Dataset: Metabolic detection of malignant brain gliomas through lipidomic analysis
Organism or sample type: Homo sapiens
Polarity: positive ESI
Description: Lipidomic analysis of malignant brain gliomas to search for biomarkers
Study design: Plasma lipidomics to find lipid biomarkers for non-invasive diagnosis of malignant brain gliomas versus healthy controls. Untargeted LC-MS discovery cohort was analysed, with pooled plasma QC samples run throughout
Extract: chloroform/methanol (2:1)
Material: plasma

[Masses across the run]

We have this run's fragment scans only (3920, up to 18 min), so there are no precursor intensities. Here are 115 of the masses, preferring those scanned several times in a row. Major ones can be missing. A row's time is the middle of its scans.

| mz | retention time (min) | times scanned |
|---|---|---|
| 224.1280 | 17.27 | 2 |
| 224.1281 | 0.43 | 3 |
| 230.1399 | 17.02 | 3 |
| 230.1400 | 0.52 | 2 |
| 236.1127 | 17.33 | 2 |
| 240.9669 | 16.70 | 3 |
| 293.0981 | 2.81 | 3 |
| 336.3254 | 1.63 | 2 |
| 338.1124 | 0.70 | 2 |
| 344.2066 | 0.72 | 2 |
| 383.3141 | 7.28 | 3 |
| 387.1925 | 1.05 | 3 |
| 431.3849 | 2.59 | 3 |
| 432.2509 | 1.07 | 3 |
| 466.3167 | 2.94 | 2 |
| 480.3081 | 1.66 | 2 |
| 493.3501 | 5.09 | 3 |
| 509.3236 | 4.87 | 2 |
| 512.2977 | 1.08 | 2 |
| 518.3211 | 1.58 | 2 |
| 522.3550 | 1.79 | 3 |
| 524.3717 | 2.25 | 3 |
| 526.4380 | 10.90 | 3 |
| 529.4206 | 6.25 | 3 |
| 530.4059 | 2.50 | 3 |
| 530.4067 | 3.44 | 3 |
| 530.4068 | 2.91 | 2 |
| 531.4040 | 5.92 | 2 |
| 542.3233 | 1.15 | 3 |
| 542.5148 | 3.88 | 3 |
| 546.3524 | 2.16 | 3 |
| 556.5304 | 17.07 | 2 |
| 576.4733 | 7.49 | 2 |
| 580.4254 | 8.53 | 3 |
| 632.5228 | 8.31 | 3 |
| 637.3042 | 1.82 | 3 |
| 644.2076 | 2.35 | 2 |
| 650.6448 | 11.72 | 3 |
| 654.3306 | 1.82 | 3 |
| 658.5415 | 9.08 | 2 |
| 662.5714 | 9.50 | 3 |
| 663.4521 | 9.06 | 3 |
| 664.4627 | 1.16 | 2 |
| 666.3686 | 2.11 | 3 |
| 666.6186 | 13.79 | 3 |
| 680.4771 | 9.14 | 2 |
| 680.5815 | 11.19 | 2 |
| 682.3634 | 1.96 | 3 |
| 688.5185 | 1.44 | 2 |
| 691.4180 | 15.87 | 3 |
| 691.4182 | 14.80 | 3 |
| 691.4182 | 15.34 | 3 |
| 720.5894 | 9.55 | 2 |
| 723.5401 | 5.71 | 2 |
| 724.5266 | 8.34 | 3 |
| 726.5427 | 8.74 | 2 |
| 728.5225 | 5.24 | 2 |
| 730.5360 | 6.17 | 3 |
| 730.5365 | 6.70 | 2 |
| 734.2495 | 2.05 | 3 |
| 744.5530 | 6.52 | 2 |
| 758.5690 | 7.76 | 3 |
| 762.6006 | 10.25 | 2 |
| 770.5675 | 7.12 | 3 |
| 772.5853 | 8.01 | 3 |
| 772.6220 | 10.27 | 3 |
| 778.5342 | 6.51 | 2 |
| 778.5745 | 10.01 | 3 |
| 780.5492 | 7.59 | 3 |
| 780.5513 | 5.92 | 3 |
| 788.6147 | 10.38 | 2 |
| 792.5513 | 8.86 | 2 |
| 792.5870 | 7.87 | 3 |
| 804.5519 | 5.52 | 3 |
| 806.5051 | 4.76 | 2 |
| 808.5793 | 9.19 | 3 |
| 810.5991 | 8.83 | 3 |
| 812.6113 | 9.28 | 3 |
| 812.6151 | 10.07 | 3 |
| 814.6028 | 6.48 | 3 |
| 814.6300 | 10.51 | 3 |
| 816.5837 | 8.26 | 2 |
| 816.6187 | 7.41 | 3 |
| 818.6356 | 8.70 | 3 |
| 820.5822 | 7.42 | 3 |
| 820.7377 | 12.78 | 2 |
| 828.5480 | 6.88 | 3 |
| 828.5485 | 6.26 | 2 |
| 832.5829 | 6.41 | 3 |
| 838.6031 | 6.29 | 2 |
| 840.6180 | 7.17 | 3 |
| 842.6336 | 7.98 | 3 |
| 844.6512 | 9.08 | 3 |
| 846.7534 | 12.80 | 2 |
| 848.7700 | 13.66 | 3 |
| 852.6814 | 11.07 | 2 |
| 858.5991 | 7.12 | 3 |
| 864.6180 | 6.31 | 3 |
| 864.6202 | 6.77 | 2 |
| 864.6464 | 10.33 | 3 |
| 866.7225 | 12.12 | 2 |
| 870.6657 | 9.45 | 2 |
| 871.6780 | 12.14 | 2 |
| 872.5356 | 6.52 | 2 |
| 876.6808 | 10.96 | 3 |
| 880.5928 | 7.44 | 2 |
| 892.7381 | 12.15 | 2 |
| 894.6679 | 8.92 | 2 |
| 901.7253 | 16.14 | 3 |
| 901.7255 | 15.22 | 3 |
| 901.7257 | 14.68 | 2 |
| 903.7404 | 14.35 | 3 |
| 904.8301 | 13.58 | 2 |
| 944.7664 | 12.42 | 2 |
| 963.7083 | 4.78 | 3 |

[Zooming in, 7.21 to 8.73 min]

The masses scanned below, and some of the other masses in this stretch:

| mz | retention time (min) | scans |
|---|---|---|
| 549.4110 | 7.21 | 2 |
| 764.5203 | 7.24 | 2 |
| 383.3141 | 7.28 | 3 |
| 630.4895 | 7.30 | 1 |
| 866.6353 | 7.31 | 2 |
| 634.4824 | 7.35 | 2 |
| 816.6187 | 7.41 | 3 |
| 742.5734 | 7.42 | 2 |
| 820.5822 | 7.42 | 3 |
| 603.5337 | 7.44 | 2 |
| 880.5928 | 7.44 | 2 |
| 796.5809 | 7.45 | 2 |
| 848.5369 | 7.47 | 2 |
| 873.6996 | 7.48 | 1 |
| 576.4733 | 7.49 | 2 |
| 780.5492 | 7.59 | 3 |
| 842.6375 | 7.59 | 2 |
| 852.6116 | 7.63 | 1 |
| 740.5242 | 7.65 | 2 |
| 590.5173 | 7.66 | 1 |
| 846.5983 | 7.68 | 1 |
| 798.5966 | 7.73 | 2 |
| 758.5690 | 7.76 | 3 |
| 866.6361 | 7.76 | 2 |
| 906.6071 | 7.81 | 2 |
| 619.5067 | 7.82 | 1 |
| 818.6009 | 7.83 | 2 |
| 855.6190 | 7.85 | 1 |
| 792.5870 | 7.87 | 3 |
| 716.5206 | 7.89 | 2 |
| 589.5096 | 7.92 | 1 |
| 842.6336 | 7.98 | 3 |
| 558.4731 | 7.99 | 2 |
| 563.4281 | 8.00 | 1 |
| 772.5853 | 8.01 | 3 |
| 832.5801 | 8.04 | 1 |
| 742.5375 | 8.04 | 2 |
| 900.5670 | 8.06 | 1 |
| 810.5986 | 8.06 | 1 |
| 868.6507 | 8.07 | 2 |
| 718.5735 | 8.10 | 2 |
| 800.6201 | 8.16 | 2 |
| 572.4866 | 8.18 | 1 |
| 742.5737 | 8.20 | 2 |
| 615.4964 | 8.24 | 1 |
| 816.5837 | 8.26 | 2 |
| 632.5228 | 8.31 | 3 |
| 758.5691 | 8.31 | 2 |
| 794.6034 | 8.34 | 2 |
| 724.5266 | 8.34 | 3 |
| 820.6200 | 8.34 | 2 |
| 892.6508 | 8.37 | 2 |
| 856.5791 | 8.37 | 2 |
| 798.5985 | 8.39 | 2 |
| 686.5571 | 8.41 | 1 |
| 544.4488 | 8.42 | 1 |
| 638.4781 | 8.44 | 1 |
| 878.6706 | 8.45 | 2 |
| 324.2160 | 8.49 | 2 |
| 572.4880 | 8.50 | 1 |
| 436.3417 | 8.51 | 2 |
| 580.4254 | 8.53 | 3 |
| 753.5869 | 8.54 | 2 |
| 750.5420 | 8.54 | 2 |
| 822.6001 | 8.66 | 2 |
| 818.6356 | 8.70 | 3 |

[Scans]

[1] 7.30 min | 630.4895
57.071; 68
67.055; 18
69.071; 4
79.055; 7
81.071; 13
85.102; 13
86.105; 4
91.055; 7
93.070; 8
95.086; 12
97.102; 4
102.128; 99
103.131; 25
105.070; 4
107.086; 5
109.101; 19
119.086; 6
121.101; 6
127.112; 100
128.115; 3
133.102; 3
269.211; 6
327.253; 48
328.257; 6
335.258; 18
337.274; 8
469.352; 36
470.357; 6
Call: Low-mass fragments fit 121.101 C9H13+, 119.086 C9H11+, 109.101 C8H13+, 102.128 C6H16N+, 95.086 C7H11+, 93.070 C7H9+, 91.055 C7H7+, 85.102 C6H13+, 81.071 C6H9+, 79.055 C6H7+, 67.055 C5H7+, 57.071 C4H9+. Tentative formulas, best first: C35H68NO8+ 0.15. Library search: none.

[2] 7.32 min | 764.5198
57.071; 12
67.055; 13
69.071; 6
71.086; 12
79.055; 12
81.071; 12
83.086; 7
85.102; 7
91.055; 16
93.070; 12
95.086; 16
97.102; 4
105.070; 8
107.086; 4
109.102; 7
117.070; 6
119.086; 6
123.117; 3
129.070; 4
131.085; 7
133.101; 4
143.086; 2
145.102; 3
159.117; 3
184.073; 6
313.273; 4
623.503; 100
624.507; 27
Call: The ion is C43H75NO8P+.

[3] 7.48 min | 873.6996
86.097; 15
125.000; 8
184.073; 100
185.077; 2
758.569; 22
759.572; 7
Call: C49H98N2O8P+; most likely C49H94NO8P as [M+NH4]+. No structure assigned. (p = 0.72).
Fragment ions: 758.569 = C42H81NO8P+; 184.073 = C5H15NO4P+; 125.000 = C2H6O4P+; 86.097 = C5H12N+

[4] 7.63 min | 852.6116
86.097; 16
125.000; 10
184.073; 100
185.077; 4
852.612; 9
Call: Likely the lipid PC 40:5;O (C48H86NO9P, [M+H]+). (p = 0.74).
Fragment ions: 852.612 = C48H87NO9P+ precursor; 184.073 = C5H15NO4P+; 125.000 = C2H6O4P+; 86.097 = C5H12N+

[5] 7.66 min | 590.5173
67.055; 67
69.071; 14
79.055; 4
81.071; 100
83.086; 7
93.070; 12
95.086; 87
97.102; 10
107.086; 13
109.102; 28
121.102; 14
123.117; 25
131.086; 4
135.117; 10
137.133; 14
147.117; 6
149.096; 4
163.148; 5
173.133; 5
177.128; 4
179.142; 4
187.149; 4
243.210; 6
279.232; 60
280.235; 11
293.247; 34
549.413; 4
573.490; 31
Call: C37H68NO4+; most likely C37H64O4 as [M+NH4]+. No structure assigned. (p = 0.86).
Fragment ions: 573.490 = C37H65O4+ (loss of NH3); 293.247 = C19H33O2+; 279.232 = C18H31O2+; 243.210 = C18H27+; 173.133 = C13H17+; 163.148 = C12H19+; 147.117 = C11H15+; 137.133 = C10H17+; 135.117 = C10H15+; 123.117 = C9H15+; 121.102 = C9H13+; 109.102 = C8H13+; 107.086 = C8H11+; 97.102 = C7H13+; 95.086 = C7H11+; 93.070 = C7H9+; 83.086 = C6H11+; 81.071 = C6H9+; 79.055 = C6H7+; 69.071 = C5H9+; 67.055 = C5H7+

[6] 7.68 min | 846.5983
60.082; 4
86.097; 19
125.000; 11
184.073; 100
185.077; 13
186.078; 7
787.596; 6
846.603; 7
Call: Best ion formula, uncertain: C49H85NO8P+. (p = 0.82). Class: Glycerophospholipids.
Fragment ions: 846.603 = C49H85NO8P+ precursor; 184.073 = C5H15NO4P+; 125.000 = C2H6O4P+; 86.097 = C5H12N+

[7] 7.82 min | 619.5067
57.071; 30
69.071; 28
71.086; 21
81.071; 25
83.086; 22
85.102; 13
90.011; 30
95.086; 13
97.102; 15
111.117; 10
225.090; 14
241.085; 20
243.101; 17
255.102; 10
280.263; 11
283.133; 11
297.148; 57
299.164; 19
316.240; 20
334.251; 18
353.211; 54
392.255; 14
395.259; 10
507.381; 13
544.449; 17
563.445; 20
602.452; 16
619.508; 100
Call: Neutral losses: C4H8 to 563.445. Low-mass fragments fit 111.117 C8H15+, 97.102 C7H13+, 95.086 C7H11+, 85.102 C6H13+, 83.086 C6H11+, 81.071 C6H9+, 71.086 C5H11+, 69.071 C5H9+, 57.071 C4H9+. Formula: undetermined. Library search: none.

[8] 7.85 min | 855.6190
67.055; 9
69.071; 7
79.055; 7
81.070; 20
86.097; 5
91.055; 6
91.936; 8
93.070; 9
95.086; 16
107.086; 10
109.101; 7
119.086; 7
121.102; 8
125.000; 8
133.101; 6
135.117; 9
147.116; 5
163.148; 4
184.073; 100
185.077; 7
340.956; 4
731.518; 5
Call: Low-mass fragments fit 135.117 C10H15+, 121.102 C9H13+, 119.086 C9H11+, 109.101 C8H13+, 107.086 C8H11+, 95.086 C7H11+, 93.070 C7H9+, 91.055 C7H7+, 86.097 C5H12N+, 81.070 C6H9+, 79.055 C6H7+, 69.071 C5H9+, 67.055 C5H7+. Formula: undetermined. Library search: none.

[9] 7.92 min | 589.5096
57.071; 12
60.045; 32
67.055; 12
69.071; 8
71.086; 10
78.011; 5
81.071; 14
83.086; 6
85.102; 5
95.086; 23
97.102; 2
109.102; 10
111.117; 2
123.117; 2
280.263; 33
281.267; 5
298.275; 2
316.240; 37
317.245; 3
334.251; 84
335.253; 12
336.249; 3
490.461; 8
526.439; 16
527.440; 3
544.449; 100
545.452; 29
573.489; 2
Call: Low-mass fragments fit 109.102 C8H13+, 95.086 C7H11+, 85.102 C6H13+, 83.086 C6H11+, 81.071 C6H9+, 71.086 C5H11+, 69.071 C5H9+, 67.055 C5H7+, 60.045 C2H6NO+, 57.071 C4H9+. Formula: undetermined. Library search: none.

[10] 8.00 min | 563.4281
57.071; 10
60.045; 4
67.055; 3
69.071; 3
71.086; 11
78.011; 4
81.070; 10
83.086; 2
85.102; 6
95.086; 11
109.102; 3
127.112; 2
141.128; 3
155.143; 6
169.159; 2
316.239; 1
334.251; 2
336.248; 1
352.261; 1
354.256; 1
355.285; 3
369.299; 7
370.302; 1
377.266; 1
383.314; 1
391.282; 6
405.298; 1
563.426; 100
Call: Best ion formula, uncertain: C32H60NaO6+.
Fragment ions: 563.426 = C32H60NaO6+ precursor; 405.298 = C23H42NaO4+; 391.282 = C22H40NaO4+; 383.314 = C21H44NaO4+; 377.266 = C21H38NaO4+; 169.159 = C11H21O+; 155.143 = C10H19O+; 141.128 = C9H17O+; 127.112 = C8H15O+; 109.102 = C8H13+; 95.086 = C7H11+; 85.102 = C6H13+; 83.086 = C6H11+; 81.070 = C6H9+; 71.086 = C5H11+; 69.071 = C5H9+; 67.055 = C5H7+; 57.071 = C4H9+

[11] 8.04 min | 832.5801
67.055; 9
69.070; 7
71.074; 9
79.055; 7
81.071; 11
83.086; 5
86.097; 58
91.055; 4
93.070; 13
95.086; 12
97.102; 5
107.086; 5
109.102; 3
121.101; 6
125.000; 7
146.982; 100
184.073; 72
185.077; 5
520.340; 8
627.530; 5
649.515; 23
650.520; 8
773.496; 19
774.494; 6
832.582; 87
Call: Best ion formula, uncertain: C46H84NNaO8P+. (p = 0.57). Class: Glycerophospholipids.
Fragment ions: 832.582 = C46H84NNaO8P+ precursor; 146.982 = C2H5NaO4P+; 121.101 = C9H13+; 107.086 = C8H11+; 97.102 = C7H13+; 95.086 = C7H11+; 93.070 = C7H9+; 86.097 = C5H12N+; 83.086 = C6H11+; 81.071 = C6H9+; 79.055 = C6H7+; 69.070 = C5H9+; 67.055 = C5H7+

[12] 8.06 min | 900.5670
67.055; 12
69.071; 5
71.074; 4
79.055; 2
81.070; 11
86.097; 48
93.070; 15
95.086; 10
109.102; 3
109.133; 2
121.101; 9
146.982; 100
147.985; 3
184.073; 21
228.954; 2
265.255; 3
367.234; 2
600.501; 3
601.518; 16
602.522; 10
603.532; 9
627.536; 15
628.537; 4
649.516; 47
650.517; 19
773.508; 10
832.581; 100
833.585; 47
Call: Best ion formula, uncertain: C49H84NNaO10P+. Another ion of the same compound would help confirm this. (p = 0.74).
Fragment ions: 146.982 = C2H5NaO4P+; 121.101 = C9H13+; 95.086 = C7H11+; 93.070 = C7H9+; 86.097 = C5H12N+; 81.070 = C6H9+; 69.071 = C5H9+; 67.055 = C5H7+

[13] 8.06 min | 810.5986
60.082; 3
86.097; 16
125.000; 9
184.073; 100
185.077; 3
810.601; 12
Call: PC 38:4, C46H84NO8P, [M+H]+; phosphatidylcholine by its class-specific fragments.
Fragment ions: 810.601 = C46H85NO8P+ precursor; 184.073 = C5H15NO4P+; 125.000 = C2H6O4P+; 86.097 = C5H12N+

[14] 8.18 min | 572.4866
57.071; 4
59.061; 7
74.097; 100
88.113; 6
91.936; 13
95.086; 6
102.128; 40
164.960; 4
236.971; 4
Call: Tentative formulas, best first: C33H66NO6+ 0.69. Assuming C33H66NO6+: fragment formulas: 95.086 C7H11+, 57.071 C4H9+. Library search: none.

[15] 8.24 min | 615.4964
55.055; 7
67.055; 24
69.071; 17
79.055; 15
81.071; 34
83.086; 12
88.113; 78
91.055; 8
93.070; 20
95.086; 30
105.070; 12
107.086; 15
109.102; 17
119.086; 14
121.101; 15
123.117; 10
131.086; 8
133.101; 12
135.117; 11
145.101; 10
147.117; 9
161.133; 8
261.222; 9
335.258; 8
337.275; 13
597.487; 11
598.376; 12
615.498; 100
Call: The ion is C39H67O5+. (p = 0.99). Class: Glycerolipids.
Fragment ions: 615.498 = C39H67O5+ precursor; 597.487 = C39H65O4+ (loss of H2O); 337.275 = C21H37O3+; 335.258 = C21H35O3+; 261.222 = C18H29O+; 161.133 = C12H17+; 147.117 = C11H15+; 145.101 = C11H13+; 135.117 = C10H15+; 133.101 = C10H13+; 131.086 = C10H11+; 123.117 = C9H15+; 121.101 = C9H13+; 119.086 = C9H11+; 109.102 = C8H13+; 107.086 = C8H11+; 105.070 = C8H9+; 95.086 = C7H11+; 93.070 = C7H9+; 91.055 = C7H7+; 83.086 = C6H11+; 81.071 = C6H9+; 79.055 = C6H7+; 69.071 = C5H9+; 67.055 = C5H7+; 55.055 = C4H7+

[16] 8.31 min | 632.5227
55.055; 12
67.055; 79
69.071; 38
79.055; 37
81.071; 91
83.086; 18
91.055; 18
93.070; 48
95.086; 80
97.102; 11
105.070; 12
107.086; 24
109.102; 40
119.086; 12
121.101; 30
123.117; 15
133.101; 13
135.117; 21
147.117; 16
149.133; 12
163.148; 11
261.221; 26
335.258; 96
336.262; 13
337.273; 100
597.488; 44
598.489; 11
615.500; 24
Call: diacylglycerol; DG 18:2_18:3; C39H66O5; [M+NH4]+.
Fragment ions: 615.500 = C39H67O5+ (loss of NH3); 597.488 = C39H65O4+ (loss of H2O + NH3); 337.273 = C21H37O3+; 335.258 = C21H35O3+; 261.221 = C18H29O+; 163.148 = C12H19+; 149.133 = C11H17+; 147.117 = C11H15+; 135.117 = C10H15+; 133.101 = C10H13+; 123.117 = C9H15+; 121.101 = C9H13+; 119.086 = C9H11+; 109.102 = C8H13+; 107.086 = C8H11+; 105.070 = C8H9+; 97.102 = C7H13+; 95.086 = C7H11+; 93.070 = C7H9+; 91.055 = C7H7+; 83.086 = C6H11+; 81.071 = C6H9+; 79.055 = C6H7+; 69.071 = C5H9+; 67.055 = C5H7+; 55.055 = C4H7+

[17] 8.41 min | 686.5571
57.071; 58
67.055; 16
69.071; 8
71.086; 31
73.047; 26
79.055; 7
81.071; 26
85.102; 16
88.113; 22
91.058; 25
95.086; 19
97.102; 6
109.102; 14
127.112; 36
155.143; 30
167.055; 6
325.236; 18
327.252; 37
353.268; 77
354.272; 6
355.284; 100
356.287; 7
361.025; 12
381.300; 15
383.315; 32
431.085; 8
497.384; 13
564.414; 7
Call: Best ion formula, uncertain: C39H76NO8+. (p = 0.77).
Fragment ions: 497.384 = C29H53O6+; 383.315 = C23H43O4+; 381.300 = C23H41O4+; 355.284 = C21H39O4+; 353.268 = C21H37O4+; 167.055 = C5H11O6+; 155.143 = C10H19O+; 127.112 = C8H15O+; 109.102 = C8H13+; 97.102 = C7H13+; 95.086 = C7H11+; 85.102 = C6H13+; 81.071 = C6H9+; 79.055 = C6H7+; 71.086 = C5H11+; 69.071 = C5H9+; 67.055 = C5H7+; 57.071 = C4H9+

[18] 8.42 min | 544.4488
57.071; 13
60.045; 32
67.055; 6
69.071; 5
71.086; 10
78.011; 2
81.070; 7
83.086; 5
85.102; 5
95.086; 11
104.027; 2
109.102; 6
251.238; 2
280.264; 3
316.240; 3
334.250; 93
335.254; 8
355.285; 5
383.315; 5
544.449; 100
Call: Tentative formulas, best first: C31H63NO4P+ 0.77. If right, neutral C31H62NO4P, [M+H]+. Assuming C31H63NO4P+: assigned ions: 334.250 C17H37NO3P+, 109.102 C8H13+, 95.086 C7H11+, 85.102 C6H13+, 83.086 C6H11+, 81.070 C6H9+, 71.086 C5H11+, 69.071 C5H9+, 67.055 C5H7+, 60.045 C2H6NO+, 57.071 C4H9+. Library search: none.

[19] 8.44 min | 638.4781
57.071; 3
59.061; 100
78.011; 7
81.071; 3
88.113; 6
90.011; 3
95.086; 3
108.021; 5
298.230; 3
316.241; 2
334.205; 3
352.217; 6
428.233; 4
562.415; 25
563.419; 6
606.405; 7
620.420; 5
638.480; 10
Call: Low-mass fragments fit 88.113 C5H14N+, 59.061 C2H7N2+. Formula: undetermined. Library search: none.

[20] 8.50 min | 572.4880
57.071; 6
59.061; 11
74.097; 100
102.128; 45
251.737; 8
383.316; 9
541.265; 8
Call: The ion is C33H66NO6+. (p = 0.96). Class: Glycerolipids. A better scan would help confirm this.
Fragment ions: 383.316 = C23H43O4+; 57.071 = C4H9+

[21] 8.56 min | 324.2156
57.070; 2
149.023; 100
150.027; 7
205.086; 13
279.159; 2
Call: [M+NH4]+ of C18H26O4; a weak lead is 2-O-(3-methylbutyl) 1-O-pentyl benzene-1,2-dicarboxylate, CCCCCOC(=O)c1ccccc1C(=O)OCCC(C)C or something close to it. (p = 0.51). Class: Benzene and substituted derivatives.
Fragment ions: 149.023 = C8H5O3+

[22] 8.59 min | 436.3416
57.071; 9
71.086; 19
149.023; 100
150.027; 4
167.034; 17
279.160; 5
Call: C26H46NO4+; most likely C26H42O4 as [M+NH4]+. No structure assigned. (p = 0.93). Class: Benzene and substituted derivatives.
Candidates for C26H42O4 [M+NH4]+, with the chance of each: Dinonyl phthalate, CCCCCCCCCOC(=O)c1ccccc1C(=O)OCCCCCCCCC 0.11; Octyl decyl phthalate, CCCCCCCCCCOC(=O)c1ccccc1C(=O)OCCCCCCCC 0.05; 1-O-heptyl 2-O-undecyl benzene-1,2-dicarboxylate, CCCCCCCCCCCOC(=O)c1ccccc1C(=O)OCCCCCCC 0.04; bis(2-ethylheptyl) benzene-1,2-dicarboxylate, CCCCCC(CC)COC(=O)c1ccccc1C(=O)OCC(CC)CCCCC 0.03; other 0.77
Fragment ions: 279.160 = C16H23O4+; 167.034 = C8H7O4+; 149.023 = C8H5O3+; 71.086 = C5H11+; 57.071 = C4H9+

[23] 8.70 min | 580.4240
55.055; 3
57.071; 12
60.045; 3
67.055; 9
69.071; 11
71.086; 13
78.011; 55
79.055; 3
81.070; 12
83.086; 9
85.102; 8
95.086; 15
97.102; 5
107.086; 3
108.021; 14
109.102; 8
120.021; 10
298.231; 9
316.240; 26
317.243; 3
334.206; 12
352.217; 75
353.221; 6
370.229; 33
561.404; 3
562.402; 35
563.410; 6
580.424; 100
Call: Low-mass fragments fit 109.102 C8H13+, 97.102 C7H13+, 95.086 C7H11+, 85.102 C6H13+, 83.086 C6H11+, 81.070 C6H9+, 71.086 C5H11+, 69.071 C5H9+, 67.055 C5H7+, 57.071 C4H9+. Formula: undetermined. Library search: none.

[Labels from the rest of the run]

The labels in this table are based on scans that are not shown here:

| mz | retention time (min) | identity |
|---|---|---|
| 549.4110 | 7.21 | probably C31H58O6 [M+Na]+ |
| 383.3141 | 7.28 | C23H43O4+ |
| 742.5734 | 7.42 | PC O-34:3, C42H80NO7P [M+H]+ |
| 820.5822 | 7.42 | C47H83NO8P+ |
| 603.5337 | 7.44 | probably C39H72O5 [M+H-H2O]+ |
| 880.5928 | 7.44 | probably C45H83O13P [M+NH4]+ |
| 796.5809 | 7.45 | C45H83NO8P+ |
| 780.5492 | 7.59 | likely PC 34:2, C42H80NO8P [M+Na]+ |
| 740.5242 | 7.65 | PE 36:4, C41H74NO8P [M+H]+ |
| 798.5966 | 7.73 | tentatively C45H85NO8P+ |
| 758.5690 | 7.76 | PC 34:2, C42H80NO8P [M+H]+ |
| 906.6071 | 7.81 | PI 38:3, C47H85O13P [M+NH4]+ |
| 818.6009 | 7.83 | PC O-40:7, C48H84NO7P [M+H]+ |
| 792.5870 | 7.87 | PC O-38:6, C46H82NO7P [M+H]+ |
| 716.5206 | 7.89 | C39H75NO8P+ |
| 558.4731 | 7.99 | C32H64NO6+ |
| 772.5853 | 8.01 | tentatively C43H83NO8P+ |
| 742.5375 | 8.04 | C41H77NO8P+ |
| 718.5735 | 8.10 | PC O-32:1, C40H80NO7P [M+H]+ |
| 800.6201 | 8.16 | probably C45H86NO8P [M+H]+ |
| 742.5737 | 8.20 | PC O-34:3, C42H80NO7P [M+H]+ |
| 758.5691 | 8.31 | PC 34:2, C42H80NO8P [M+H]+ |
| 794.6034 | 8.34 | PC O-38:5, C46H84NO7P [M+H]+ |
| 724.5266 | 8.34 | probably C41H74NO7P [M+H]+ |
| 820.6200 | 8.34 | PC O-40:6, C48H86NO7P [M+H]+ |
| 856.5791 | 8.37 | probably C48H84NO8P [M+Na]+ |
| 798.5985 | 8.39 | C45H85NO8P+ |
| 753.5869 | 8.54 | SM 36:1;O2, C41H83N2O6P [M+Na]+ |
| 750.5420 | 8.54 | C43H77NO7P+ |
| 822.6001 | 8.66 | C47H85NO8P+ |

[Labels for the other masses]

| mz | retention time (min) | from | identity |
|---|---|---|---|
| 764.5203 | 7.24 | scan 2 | probably C43H75NO8P+ |
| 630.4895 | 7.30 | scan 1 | unknown |
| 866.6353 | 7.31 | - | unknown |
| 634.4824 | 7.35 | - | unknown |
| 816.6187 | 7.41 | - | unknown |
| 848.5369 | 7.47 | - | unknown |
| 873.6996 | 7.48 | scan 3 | probably C49H94NO8P [M+NH4]+ |
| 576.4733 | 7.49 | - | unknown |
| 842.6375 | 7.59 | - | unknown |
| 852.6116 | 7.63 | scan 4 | likely PC 40:5;O, C48H86NO9P [M+H]+ |
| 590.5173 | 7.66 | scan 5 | probably C37H64O4 [M+NH4]+ |
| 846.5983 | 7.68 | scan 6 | tentatively C49H85NO8P+ |
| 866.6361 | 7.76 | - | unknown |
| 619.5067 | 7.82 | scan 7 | unknown |
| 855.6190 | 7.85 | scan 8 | unknown |
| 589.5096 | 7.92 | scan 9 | unknown |
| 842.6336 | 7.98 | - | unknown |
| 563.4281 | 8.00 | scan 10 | tentatively C32H60NaO6+ |
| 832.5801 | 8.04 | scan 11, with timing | probably [M+Na]+ of the molecule that gives 810.5986 (PC 38:4) |
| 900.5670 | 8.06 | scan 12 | tentatively C49H84NNaO10P+ |
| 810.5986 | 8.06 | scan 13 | PC 38:4, C46H84NO8P [M+H]+ |
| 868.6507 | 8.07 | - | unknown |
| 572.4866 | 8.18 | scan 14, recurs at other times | unknown (perhaps background, or a peak's tail) |
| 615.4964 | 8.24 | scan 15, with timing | probably [M+H]+ of the molecule that gives 632.5228 (DG 18:2_18:3) |
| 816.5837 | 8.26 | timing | probably [M+Na]+ of the molecule that gives 794.6034 (PC O-38:5) |
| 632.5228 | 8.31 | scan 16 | DG 18:2_18:3, C39H66O5 [M+NH4]+ |
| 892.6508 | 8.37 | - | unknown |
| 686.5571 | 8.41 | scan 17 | tentatively C39H76NO8+ |
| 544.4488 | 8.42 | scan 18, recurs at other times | unknown (perhaps background, or a peak's tail) |
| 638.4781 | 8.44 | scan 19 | unknown |
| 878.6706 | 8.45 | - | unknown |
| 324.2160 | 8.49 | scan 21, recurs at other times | tentatively 2-O-(3-methylbutyl) 1-O-pentyl benzene-1,2-dicarboxylate or an isomer, C18H26O4 [M+NH4]+, usually a lab contaminant (perhaps background, or a peak's tail) |
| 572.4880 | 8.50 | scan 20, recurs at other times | probably C33H66NO6+ (perhaps background, or a peak's tail) |
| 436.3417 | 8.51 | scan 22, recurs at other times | probably C26H42O4 [M+NH4]+ (perhaps background, or a peak's tail) |
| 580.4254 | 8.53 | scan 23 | unknown |
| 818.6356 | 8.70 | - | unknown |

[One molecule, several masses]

- At 8.06 min, 2 masses probably come from one molecule, PC 38:4 (C46H84NO8P): 810.5986 [M+H]+ and 832.5801 [M+Na]+.
- At 8.31 min, 2 masses probably come from one molecule, DG 18:2_18:3 (C39H66O5): 632.5228 [M+NH4]+ and 615.4964 [M+H]+.
- At 8.34 min, 2 masses probably come from one molecule, PC O-38:5 (C46H84NO7P): 794.6034 [M+H]+ and 816.5837 [M+Na]+.